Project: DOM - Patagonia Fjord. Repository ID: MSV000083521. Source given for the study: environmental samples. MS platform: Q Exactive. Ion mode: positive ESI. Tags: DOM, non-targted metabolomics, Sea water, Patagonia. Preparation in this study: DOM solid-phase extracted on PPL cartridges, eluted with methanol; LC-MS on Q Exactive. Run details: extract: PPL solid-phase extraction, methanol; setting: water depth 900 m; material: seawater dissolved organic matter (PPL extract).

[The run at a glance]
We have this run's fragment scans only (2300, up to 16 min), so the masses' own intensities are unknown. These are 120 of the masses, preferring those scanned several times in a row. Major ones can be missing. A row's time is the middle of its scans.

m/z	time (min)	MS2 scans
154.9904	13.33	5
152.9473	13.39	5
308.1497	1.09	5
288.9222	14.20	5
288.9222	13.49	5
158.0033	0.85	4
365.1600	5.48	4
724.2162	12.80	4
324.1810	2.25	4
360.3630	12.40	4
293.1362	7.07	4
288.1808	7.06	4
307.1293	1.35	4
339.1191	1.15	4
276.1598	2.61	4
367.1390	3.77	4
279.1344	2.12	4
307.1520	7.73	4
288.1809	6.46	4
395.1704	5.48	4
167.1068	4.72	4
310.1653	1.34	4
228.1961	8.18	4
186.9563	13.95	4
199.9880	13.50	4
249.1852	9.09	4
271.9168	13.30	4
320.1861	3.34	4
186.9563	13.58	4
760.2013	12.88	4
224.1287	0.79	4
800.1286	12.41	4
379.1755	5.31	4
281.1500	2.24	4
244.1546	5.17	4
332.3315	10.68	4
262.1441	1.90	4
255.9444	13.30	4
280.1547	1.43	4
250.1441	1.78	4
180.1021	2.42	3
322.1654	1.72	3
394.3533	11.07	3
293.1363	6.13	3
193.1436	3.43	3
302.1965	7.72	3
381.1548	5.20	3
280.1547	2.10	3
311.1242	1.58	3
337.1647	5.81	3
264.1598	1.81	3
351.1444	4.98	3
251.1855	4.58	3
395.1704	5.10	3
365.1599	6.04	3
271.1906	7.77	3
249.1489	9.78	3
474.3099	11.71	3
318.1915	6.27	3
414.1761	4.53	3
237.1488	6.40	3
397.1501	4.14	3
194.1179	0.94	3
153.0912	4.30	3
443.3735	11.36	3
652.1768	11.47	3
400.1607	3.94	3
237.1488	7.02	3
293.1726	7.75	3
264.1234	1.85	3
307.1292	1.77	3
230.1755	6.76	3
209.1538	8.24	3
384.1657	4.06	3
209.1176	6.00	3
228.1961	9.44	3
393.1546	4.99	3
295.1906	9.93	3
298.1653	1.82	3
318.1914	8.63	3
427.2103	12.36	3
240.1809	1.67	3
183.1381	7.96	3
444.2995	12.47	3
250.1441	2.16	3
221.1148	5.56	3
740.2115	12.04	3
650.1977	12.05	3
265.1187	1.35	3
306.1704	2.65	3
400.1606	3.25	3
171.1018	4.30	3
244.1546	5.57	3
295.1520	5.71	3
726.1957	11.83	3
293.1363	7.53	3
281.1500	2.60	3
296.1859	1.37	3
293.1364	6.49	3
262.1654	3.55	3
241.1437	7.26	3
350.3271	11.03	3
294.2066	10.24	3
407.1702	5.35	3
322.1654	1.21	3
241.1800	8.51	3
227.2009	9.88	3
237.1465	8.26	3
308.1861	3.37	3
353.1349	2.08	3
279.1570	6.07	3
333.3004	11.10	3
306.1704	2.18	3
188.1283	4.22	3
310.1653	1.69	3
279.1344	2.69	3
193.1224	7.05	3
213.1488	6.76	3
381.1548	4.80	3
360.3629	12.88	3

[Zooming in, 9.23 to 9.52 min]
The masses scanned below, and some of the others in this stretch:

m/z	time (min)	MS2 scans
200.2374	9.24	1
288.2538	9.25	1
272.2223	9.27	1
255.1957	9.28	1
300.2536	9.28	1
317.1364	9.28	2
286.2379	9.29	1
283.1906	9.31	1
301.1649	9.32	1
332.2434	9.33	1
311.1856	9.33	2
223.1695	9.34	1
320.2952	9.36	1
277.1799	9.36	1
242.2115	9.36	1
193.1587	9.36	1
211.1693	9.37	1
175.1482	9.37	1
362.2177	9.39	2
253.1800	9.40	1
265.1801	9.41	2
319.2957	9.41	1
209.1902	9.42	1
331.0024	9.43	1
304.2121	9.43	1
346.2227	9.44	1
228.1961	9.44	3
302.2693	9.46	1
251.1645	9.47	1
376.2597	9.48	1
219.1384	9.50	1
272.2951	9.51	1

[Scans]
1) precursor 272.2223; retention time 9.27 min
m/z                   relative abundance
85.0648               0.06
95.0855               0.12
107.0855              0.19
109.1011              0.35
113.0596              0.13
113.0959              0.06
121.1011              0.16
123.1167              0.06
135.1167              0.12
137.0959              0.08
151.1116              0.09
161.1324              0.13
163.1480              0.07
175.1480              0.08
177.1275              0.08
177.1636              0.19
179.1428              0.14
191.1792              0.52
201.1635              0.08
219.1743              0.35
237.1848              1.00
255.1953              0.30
C15H30NO3+; most likely C15H26O3 as [M+NH4]+. No structure assigned.
Fragment ions: 255.1953 = C15H27O3+ (loss of NH3) | 237.1848 = C15H25O2+ (loss of H2O + NH3) | 219.1743 = C15H23O+ (loss of 2 H2O + NH3) | 201.1635 = C15H21+ | 191.1792 = C14H23+ | 179.1428 = C12H19O+ | 177.1636 = C13H21+ | 177.1275 = C12H17O+ | 175.1480 = C13H19+ | 163.1480 = C12H19+ | 161.1324 = C12H17+ | 137.0959 = C9H13O+ | 135.1167 = C10H15+ | 123.1167 = C9H15+ | 113.0959 = C7H13O+ | 113.0596 = C6H9O2+ | 109.1011 = C8H13+ | 107.0855 = C8H11+ | 95.0855 = C7H11+ | 85.0648 = C5H9O+

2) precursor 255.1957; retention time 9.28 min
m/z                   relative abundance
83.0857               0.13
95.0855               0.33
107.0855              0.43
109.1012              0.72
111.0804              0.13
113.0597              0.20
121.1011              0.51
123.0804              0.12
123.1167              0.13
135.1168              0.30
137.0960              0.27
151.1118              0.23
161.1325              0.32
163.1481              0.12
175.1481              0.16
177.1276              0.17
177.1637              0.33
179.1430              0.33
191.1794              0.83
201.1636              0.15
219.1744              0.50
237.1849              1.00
Appears at about the same time as scan 1, and together they fit one molecule, C15H26O3, as [M+NH4]+ there and [M+H]+ here. That would make the ion C15H27O3+.
Fragment ions: 237.1849 = C15H25O2+ (loss of H2O) | 219.1744 = C15H23O+ (loss of 2 H2O) | 201.1636 = C15H21+ (loss of 3 H2O) | 191.1794 = C14H23+ (loss of CH2O2 + H2O) | 179.1430 = C12H19O+ (loss of C3H8O2) | 177.1637 = C13H21+ (loss of C2H6O3) | 177.1276 = C12H17O+ | 175.1481 = C13H19+ | 163.1481 = C12H19+ (loss of C3H8O3) | 161.1325 = C12H17+ | 151.1118 = C10H15O+ | 137.0960 = C9H13O+ | 135.1168 = C10H15+ | 123.1167 = C9H15+ | 113.0597 = C6H9O2+ | 111.0804 = C7H11O+ | 109.1012 = C8H13+ | 107.0855 = C8H11+ | 95.0855 = C7H11+ | 83.0857 = C6H11+

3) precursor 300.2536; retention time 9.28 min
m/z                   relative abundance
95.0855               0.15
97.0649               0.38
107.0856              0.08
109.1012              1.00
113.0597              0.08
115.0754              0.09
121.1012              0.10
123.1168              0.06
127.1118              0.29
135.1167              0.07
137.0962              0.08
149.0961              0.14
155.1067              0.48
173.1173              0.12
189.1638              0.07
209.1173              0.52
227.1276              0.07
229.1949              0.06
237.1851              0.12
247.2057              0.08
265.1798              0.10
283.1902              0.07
C17H34NO3+; most likely C17H30O3 as [M+NH4]+. No structure assigned. A better scan would help confirm this.
Fragment ions: 247.2057 = C17H27O+ (loss of 2 H2O + NH3) | 237.1851 = C15H25O2+ | 229.1949 = C17H25+ | 189.1638 = C14H21+ | 173.1173 = C9H17O3+ | 155.1067 = C9H15O2+ | 149.0961 = C10H13O+ | 137.0962 = C9H13O+ | 135.1167 = C10H15+ | 127.1118 = C8H15O+ | 123.1168 = C9H15+ | 115.0754 = C6H11O2+ | 113.0597 = C6H9O2+ | 109.1012 = C8H13+ | 107.0856 = C8H11+ | 97.0649 = C6H9O+ | 95.0855 = C7H11+

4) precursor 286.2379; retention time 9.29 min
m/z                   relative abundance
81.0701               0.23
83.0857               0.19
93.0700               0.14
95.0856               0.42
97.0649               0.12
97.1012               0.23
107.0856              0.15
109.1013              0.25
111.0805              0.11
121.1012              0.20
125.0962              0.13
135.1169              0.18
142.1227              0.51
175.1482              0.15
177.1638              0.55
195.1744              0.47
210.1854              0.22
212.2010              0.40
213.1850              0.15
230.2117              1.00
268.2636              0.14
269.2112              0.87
Ion formula C16H32NO3+; adduct and structure open.
Fragment ions: 269.2112 = C16H29O3+ (loss of NH3) | 230.2117 = C13H28NO2+ (loss of C3H4O) | 213.1850 = C13H25O2+ (loss of C3H7NO) | 212.2010 = C13H26NO+ (loss of C3H6O2) | 210.1854 = C13H24NO+ (loss of C3H8O2) | 195.1744 = C13H23O+ (loss of C3H9NO2) | 177.1638 = C13H21+ | 175.1482 = C13H19+ | 142.1227 = C8H16NO+ | 135.1169 = C10H15+ | 125.0962 = C8H13O+ | 111.0805 = C7H11O+ | 109.1013 = C8H13+ | 107.0856 = C8H11+ | 97.1012 = C7H13+ | 97.0649 = C6H9O+ | 95.0856 = C7H11+ | 93.0700 = C7H9+ | 83.0857 = C6H11+ | 81.0701 = C6H9+

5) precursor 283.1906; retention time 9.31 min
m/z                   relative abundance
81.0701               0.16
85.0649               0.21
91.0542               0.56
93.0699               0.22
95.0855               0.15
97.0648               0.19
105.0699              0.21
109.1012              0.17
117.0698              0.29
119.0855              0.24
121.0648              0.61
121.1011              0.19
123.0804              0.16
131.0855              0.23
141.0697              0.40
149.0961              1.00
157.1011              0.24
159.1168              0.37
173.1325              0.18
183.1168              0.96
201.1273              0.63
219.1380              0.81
C16H27O4+; most likely C16H26O4 as [M+H]+. No structure assigned.
Fragment ions: 219.1380 = C14H19O2+ | 201.1273 = C14H17O+ | 183.1168 = C14H15+ | 173.1325 = C13H17+ | 149.0961 = C10H13O+ | 141.0697 = C11H9+ | 131.0855 = C10H11+ | 121.0648 = C8H9O+ | 119.0855 = C9H11+ | 117.0698 = C9H9+ | 109.1012 = C8H13+ | 105.0699 = C8H9+ | 97.0648 = C6H9O+ | 95.0855 = C7H11+ | 93.0699 = C7H9+ | 91.0542 = C7H7+ | 85.0649 = C5H9O+ | 81.0701 = C6H9+

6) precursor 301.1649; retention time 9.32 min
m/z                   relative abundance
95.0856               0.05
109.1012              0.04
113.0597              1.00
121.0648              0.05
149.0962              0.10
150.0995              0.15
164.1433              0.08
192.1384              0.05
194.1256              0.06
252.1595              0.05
Tentative composition C15H25O6+. Another ion of the same compound would help confirm this.
Fragment ions: 149.0962 = C10H13O+ | 121.0648 = C8H9O+ | 113.0597 = C6H9O2+ | 109.1012 = C8H13+ | 95.0856 = C7H11+

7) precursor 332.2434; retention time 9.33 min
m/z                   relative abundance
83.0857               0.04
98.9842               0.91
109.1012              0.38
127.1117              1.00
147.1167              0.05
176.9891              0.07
Tentative composition C17H34NO5+. Another ion of the same compound would help confirm this.
Fragment ions: 147.1167 = C11H15+ | 127.1117 = C8H15O+ | 109.1012 = C8H13+ | 83.0857 = C6H11+

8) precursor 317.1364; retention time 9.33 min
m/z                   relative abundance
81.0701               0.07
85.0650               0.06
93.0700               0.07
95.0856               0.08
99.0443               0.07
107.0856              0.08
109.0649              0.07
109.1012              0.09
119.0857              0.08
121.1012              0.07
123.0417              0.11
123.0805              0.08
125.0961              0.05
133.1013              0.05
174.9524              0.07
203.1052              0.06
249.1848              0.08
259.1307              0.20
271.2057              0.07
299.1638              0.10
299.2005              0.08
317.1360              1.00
C16H22NaO5+; most likely C16H22O5 as [M+Na]+. No structure assigned.
Fragment ions: 317.1360 = C16H22NaO5+ (precursor) | 259.1307 = C14H20NaO3+ (loss of C2H2O2) | 203.1052 = C11H16NaO2+ | 133.1013 = C10H13+ | 125.0961 = C8H13O+ | 123.0417 = C5H8NaO2+ | 119.0857 = C9H11+ | 109.1012 = C8H13+ | 109.0649 = C7H9O+ | 107.0856 = C8H11+ | 99.0443 = C5H7O2+ | 95.0856 = C7H11+ | 93.0700 = C7H9+ | 85.0650 = C5H9O+ | 81.0701 = C6H9+

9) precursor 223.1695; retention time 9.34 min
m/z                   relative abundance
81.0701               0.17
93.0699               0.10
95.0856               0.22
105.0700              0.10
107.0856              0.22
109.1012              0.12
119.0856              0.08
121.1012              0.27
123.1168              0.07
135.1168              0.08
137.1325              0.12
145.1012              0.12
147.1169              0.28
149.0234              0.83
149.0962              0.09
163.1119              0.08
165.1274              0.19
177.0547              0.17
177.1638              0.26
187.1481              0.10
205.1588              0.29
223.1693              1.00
Ion formula C14H23O2+; adduct and structure open.
Fragment ions: 223.1693 = C14H23O2+ (precursor) | 205.1588 = C14H21O+ (loss of H2O) | 187.1481 = C14H19+ (loss of 2 H2O) | 177.1638 = C13H21+ (loss of CH2O2) | 165.1274 = C11H17O+ (loss of C3H6O) | 163.1119 = C11H15O+ (loss of C3H8O) | 149.0962 = C10H13O+ (loss of C4H10O) | 147.1169 = C11H15+ (loss of C3H8O2) | 145.1012 = C11H13+ | 137.1325 = C10H17+ (loss of C4H6O2) | 135.1168 = C10H15+ (loss of C4H8O2) | 123.1168 = C9H15+ | 119.0856 = C9H11+ | 109.1012 = C8H13+ | 107.0856 = C8H11+ | 105.0700 = C8H9+ | 95.0856 = C7H11+ | 93.0699 = C7H9+ | 81.0701 = C6H9+

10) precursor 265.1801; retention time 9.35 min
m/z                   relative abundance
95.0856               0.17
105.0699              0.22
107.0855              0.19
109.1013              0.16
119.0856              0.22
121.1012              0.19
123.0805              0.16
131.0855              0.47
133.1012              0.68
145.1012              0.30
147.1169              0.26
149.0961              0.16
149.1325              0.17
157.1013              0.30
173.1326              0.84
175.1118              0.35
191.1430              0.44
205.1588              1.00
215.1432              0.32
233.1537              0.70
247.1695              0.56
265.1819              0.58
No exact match. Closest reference: a known compound, COC(=O)C1=CC(O)C23OOC1CC2(C)CCC3C(C)C ([M+H-2H2O]+ 261.1485), shifted by +4.0313 (+H4). That gives C16H25O3+. The formula is firmer than the structure.
Fragment ions: 265.1819 = C16H25O3+ (precursor) | 247.1695 = C16H23O2+ (loss of H2O) | 233.1537 = C15H21O2+ (loss of CH4O) | 215.1432 = C15H19O+ | 205.1588 = C14H21O+ (loss of C2H4O2) | 191.1430 = C13H19O+ (loss of C3H6O2) | 175.1118 = C12H15O+ (loss of C4H10O2) | 173.1326 = C13H17+ (loss of C3H8O3) | 149.1325 = C11H17+ | 149.0961 = C10H13O+ | 147.1169 = C11H15+ | 145.1012 = C11H13+ | 133.1012 = C10H13+ | 131.0855 = C10H11+ | 119.0856 = C9H11+ | 109.1013 = C8H13+ | 107.0855 = C8H11+ | 105.0699 = C8H9+ | 95.0856 = C7H11+

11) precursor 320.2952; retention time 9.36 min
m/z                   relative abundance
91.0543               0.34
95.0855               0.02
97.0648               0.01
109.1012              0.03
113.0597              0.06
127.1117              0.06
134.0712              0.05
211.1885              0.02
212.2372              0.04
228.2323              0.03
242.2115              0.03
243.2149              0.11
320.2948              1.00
Tentative composition C21H38NO+. Likely class: Benzene and substituted derivatives.
Fragment ions: 320.2948 = C21H38NO+ (precursor) | 228.2323 = C14H30NO+ (loss of C7H8) | 212.2372 = C14H30N+ | 127.1117 = C8H15O+ | 109.1012 = C8H13+ | 97.0648 = C6H9O+ | 95.0855 = C7H11+ | 91.0543 = C7H7+

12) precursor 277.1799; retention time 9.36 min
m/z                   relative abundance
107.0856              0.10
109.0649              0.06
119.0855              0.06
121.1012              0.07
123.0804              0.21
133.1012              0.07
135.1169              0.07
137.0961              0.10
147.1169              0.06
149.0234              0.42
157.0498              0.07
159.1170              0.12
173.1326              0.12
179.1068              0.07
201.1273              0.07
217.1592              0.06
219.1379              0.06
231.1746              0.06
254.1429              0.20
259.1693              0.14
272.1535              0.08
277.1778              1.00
Precursor loses H2O to 259.1693, CH2O2 to 231.1746, C2H4O2 to 217.1592. Fragments with one fitting formula: 173.1326 C13H17+, 159.1170 C12H15+, 147.1169 C11H15+, 137.0961 C9H13O+, 135.1169 C10H15+, 133.1012 C10H13+, 119.0855 C9H11+, 109.0649 C7H9O+, 107.0856 C8H11+.

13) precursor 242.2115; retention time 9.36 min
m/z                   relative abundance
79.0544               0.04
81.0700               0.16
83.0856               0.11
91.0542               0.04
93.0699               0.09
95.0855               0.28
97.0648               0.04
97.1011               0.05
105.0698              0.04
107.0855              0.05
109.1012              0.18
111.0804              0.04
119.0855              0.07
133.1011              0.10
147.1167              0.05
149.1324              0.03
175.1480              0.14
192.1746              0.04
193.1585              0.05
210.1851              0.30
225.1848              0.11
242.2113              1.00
Ion formula C14H28NO2+; adduct and structure open.
Fragment ions: 242.2113 = C14H28NO2+ (precursor) | 225.1848 = C14H25O2+ (loss of NH3) | 210.1851 = C13H24NO+ (loss of CH4O) | 193.1585 = C13H21O+ | 192.1746 = C13H22N+ | 175.1480 = C13H19+ | 149.1324 = C11H17+ | 147.1167 = C11H15+ | 133.1011 = C10H13+ | 119.0855 = C9H11+ | 111.0804 = C7H11O+ | 109.1012 = C8H13+ | 107.0855 = C8H11+ | 105.0698 = C8H9+ | 97.1011 = C7H13+ | 97.0648 = C6H9O+ | 95.0855 = C7H11+ | 93.0699 = C7H9+ | 91.0542 = C7H7+ | 83.0856 = C6H11+ | 81.0700 = C6H9+ | 79.0544 = C6H7+

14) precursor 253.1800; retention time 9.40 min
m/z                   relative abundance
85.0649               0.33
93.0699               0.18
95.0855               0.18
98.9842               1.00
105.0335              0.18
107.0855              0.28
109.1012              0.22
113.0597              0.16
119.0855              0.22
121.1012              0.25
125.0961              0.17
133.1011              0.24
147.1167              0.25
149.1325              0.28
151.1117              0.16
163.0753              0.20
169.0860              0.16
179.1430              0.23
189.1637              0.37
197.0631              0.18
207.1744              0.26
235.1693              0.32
Ion formula C15H25O3+; adduct and structure open.
Fragment ions: 235.1693 = C15H23O2+ (loss of H2O) | 207.1744 = C14H23O+ (loss of CH2O2) | 189.1637 = C14H21+ (loss of CH2O2 + H2O) | 179.1430 = C12H19O+ (loss of C3H6O2) | 169.0860 = C9H13O3+ (loss of C6H12) | 151.1117 = C10H15O+ | 149.1325 = C11H17+ | 147.1167 = C11H15+ | 133.1011 = C10H13+ | 125.0961 = C8H13O+ | 119.0855 = C9H11+ | 113.0597 = C6H9O2+ | 109.1012 = C8H13+ | 107.0855 = C8H11+ | 105.0335 = C7H5O+ | 95.0855 = C7H11+ | 93.0699 = C7H9+ | 85.0649 = C5H9O+

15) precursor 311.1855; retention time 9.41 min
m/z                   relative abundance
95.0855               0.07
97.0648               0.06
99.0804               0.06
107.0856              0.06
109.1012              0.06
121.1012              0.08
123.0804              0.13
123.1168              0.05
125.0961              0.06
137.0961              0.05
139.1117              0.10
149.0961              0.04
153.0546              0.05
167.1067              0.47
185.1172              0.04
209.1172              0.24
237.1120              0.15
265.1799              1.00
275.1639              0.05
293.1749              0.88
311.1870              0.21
C17H27O5+; most likely C17H26O5 as [M+H]+. No structure assigned.
Fragment ions: 311.1870 = C17H27O5+ (precursor) | 293.1749 = C17H25O4+ (loss of H2O) | 275.1639 = C17H23O3+ (loss of 2 H2O) | 265.1799 = C16H25O3+ (loss of CH2O2) | 237.1120 = C13H17O4+ (loss of C4H10O) | 209.1172 = C12H17O3+ | 185.1172 = C10H17O3+ | 167.1067 = C10H15O2+ | 153.0546 = C8H9O3+ | 149.0961 = C10H13O+ | 139.1117 = C9H15O+ | 137.0961 = C9H13O+ | 125.0961 = C8H13O+ | 123.1168 = C9H15+ | 109.1012 = C8H13+ | 107.0856 = C8H11+ | 99.0804 = C6H11O+ | 97.0648 = C6H9O+ | 95.0855 = C7H11+

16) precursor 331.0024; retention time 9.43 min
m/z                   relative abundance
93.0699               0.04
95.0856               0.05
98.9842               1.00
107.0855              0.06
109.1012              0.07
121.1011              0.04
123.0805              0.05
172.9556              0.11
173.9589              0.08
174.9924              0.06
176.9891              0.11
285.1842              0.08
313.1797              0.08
Fragments with one fitting formula: 109.1012 C8H13+, 107.0855 C8H11+, 95.0856 C7H11+.

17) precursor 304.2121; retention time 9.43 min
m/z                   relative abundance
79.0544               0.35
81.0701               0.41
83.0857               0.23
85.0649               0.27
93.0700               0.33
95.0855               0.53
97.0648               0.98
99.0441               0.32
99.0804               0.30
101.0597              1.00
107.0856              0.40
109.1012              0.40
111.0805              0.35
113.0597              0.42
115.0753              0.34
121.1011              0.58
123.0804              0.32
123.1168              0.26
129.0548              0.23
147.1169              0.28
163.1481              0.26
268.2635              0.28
Tentative composition C15H30NO5+.
Fragment ions: 163.1481 = C12H19+ | 147.1169 = C11H15+ | 129.0548 = C6H9O3+ | 123.1168 = C9H15+ | 115.0753 = C6H11O2+ | 113.0597 = C6H9O2+ | 111.0805 = C7H11O+ | 109.1012 = C8H13+ | 107.0856 = C8H11+ | 101.0597 = C5H9O2+ | 99.0804 = C6H11O+ | 99.0441 = C5H7O2+ | 97.0648 = C6H9O+ | 95.0855 = C7H11+ | 93.0700 = C7H9+ | 85.0649 = C5H9O+ | 83.0857 = C6H11+ | 81.0701 = C6H9+ | 79.0544 = C6H7+

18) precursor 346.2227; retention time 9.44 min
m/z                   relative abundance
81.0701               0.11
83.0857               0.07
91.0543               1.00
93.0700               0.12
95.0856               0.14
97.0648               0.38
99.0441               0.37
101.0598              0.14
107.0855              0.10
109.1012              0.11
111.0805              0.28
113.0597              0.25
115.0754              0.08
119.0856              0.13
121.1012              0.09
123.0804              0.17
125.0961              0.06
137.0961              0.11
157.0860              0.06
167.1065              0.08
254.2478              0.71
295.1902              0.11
Tentative composition C17H32NO6+.
Fragment ions: 167.1065 = C10H15O2+ | 157.0860 = C8H13O3+ | 137.0961 = C9H13O+ | 125.0961 = C8H13O+ | 119.0856 = C9H11+ | 115.0754 = C6H11O2+ | 113.0597 = C6H9O2+ | 111.0805 = C7H11O+ | 109.1012 = C8H13+ | 107.0855 = C8H11+ | 101.0598 = C5H9O2+ | 99.0441 = C5H7O2+ | 97.0648 = C6H9O+ | 95.0856 = C7H11+ | 93.0700 = C7H9+ | 91.0543 = C7H7+ | 83.0857 = C6H11+ | 81.0701 = C6H9+

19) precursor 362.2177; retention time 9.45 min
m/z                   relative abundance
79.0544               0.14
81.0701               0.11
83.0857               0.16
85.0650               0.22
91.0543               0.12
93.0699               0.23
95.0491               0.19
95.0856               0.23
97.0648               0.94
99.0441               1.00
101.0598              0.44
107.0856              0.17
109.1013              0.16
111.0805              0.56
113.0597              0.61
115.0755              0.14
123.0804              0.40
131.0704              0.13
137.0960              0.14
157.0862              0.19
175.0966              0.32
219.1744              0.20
C17H32NO7+; most likely C17H28O7 as [M+NH4]+. No structure assigned.
Fragment ions: 219.1744 = C15H23O+ | 175.0966 = C8H15O4+ | 157.0862 = C8H13O3+ | 137.0960 = C9H13O+ | 131.0704 = C6H11O3+ | 115.0755 = C6H11O2+ | 113.0597 = C6H9O2+ | 111.0805 = C7H11O+ | 109.1013 = C8H13+ | 107.0856 = C8H11+ | 101.0598 = C5H9O2+ | 99.0441 = C5H7O2+ | 97.0648 = C6H9O+ | 95.0856 = C7H11+ | 95.0491 = C6H7O+ | 93.0699 = C7H9+ | 91.0543 = C7H7+ | 85.0650 = C5H9O+ | 83.0857 = C6H11+ | 81.0701 = C6H9+ | 79.0544 = C6H7+

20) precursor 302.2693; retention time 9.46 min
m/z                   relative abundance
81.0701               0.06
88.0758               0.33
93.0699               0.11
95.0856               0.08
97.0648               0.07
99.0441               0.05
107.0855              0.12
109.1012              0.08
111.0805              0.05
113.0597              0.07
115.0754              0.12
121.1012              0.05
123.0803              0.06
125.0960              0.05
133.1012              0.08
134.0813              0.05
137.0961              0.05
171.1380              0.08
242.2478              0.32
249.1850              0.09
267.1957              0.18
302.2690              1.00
Ion formula C17H36NO3+; adduct and structure open.
Fragment ions: 302.2690 = C17H36NO3+ (precursor) | 242.2478 = C15H32NO+ (loss of C2H4O2) | 171.1380 = C10H19O2+ | 137.0961 = C9H13O+ | 134.0813 = C5H12NO3+ | 133.1012 = C10H13+ | 125.0960 = C8H13O+ | 115.0754 = C6H11O2+ | 113.0597 = C6H9O2+ | 111.0805 = C7H11O+ | 109.1012 = C8H13+ | 107.0855 = C8H11+ | 99.0441 = C5H7O2+ | 97.0648 = C6H9O+ | 95.0856 = C7H11+ | 93.0699 = C7H9+ | 88.0758 = C4H10NO+ | 81.0701 = C6H9+

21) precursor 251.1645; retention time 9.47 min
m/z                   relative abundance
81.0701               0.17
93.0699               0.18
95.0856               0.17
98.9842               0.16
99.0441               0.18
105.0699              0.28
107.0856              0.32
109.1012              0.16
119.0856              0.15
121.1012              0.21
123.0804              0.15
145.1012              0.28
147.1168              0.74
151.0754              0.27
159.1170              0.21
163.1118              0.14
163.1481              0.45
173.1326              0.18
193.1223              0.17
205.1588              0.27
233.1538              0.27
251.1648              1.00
C15H23O3+; most likely C15H22O3 as [M+H]+. No structure assigned.
Fragment ions: 251.1648 = C15H23O3+ (precursor) | 233.1538 = C15H21O2+ (loss of H2O) | 205.1588 = C14H21O+ (loss of CH2O2) | 193.1223 = C12H17O2+ (loss of C3H6O) | 173.1326 = C13H17+ (loss of C2H6O3) | 163.1481 = C12H19+ (loss of C3H4O3) | 163.1118 = C11H15O+ (loss of C4H8O2) | 159.1170 = C12H15+ (loss of C3H8O3) | 151.0754 = C9H11O2+ | 147.1168 = C11H15+ | 145.1012 = C11H13+ | 119.0856 = C9H11+ | 109.1012 = C8H13+ | 107.0856 = C8H11+ | 105.0699 = C8H9+ | 99.0441 = C5H7O2+ | 95.0856 = C7H11+ | 93.0699 = C7H9+ | 81.0701 = C6H9+

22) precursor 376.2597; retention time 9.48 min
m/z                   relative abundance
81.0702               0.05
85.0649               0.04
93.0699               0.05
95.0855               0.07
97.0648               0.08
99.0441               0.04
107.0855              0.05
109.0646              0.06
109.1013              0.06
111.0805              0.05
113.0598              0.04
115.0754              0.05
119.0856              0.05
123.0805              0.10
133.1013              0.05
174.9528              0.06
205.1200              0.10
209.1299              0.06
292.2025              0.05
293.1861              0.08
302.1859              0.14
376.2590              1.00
C21H34N3O3+; most likely C21H33N3O3 as [M+H]+. No structure assigned. A better scan would help confirm this.
Fragment ions: 376.2590 = C21H34N3O3+ (precursor) | 302.1859 = C17H24N3O2+ (loss of C4H10O) | 293.1861 = C16H25N2O3+ (loss of C5H9N) | 292.2025 = C16H26N3O2+ (loss of C5H8O) | 205.1200 = C11H15N3O+• | 133.1013 = C10H13+ | 119.0856 = C9H11+ | 115.0754 = C6H11O2+ | 113.0598 = C6H9O2+ | 111.0805 = C7H11O+ | 109.1013 = C8H13+ | 109.0646 = C7H9O+ | 107.0855 = C8H11+ | 99.0441 = C5H7O2+ | 97.0648 = C6H9O+ | 95.0855 = C7H11+ | 93.0699 = C7H9+ | 85.0649 = C5H9O+ | 81.0702 = C6H9+
Chance of each structure for C21H33N3O3 [M+H]+: CC(C)(C)C(=O)Nc1cc(NC(=O)C(C)(C)C)cc(NC(=O)C(C)(C)C)c1: 22% | not listed: 78%

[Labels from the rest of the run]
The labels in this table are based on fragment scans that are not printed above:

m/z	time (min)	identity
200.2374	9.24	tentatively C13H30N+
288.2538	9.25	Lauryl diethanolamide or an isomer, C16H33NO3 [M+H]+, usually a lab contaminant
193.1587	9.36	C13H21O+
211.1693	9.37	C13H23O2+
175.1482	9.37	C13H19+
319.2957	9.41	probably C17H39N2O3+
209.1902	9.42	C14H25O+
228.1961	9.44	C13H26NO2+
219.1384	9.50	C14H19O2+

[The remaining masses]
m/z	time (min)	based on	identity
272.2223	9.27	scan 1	probably C15H26O3 [M+NH4]+
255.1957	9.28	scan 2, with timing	probably [M+H]+ of the molecule that gives 272.2223 (C15H26O3)
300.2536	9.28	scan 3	probably C17H30O3 [M+NH4]+
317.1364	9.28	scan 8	probably C16H22O5 [M+Na]+
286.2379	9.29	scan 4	C16H32NO3+
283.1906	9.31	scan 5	probably C16H26O4 [M+H]+
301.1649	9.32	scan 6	tentatively C15H25O6+
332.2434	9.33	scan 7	tentatively C17H34NO5+
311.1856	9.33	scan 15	probably C17H26O5 [M+H]+
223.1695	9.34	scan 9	C14H23O2+
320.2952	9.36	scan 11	tentatively C21H38NO+
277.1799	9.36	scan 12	unlabelled
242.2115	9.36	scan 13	C14H28NO2+
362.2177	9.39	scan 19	probably C17H28O7 [M+NH4]+
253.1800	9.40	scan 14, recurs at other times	C15H25O3+ (perhaps background, or a peak's tail)
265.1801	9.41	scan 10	C16H25O3+
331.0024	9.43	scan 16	unlabelled
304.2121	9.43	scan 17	tentatively C15H30NO5+
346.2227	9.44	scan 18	tentatively C17H32NO6+
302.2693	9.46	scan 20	C17H36NO3+
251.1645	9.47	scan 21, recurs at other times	probably C15H22O3 [M+H]+ (perhaps background, or a peak's tail)
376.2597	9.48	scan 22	probably C21H33N3O3 [M+H]+
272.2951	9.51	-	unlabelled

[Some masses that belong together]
- At 9.27 min, 2 masses probably come from one molecule, C15H26O3: 272.2223 [M+NH4]+ and 255.1957 [M+H]+.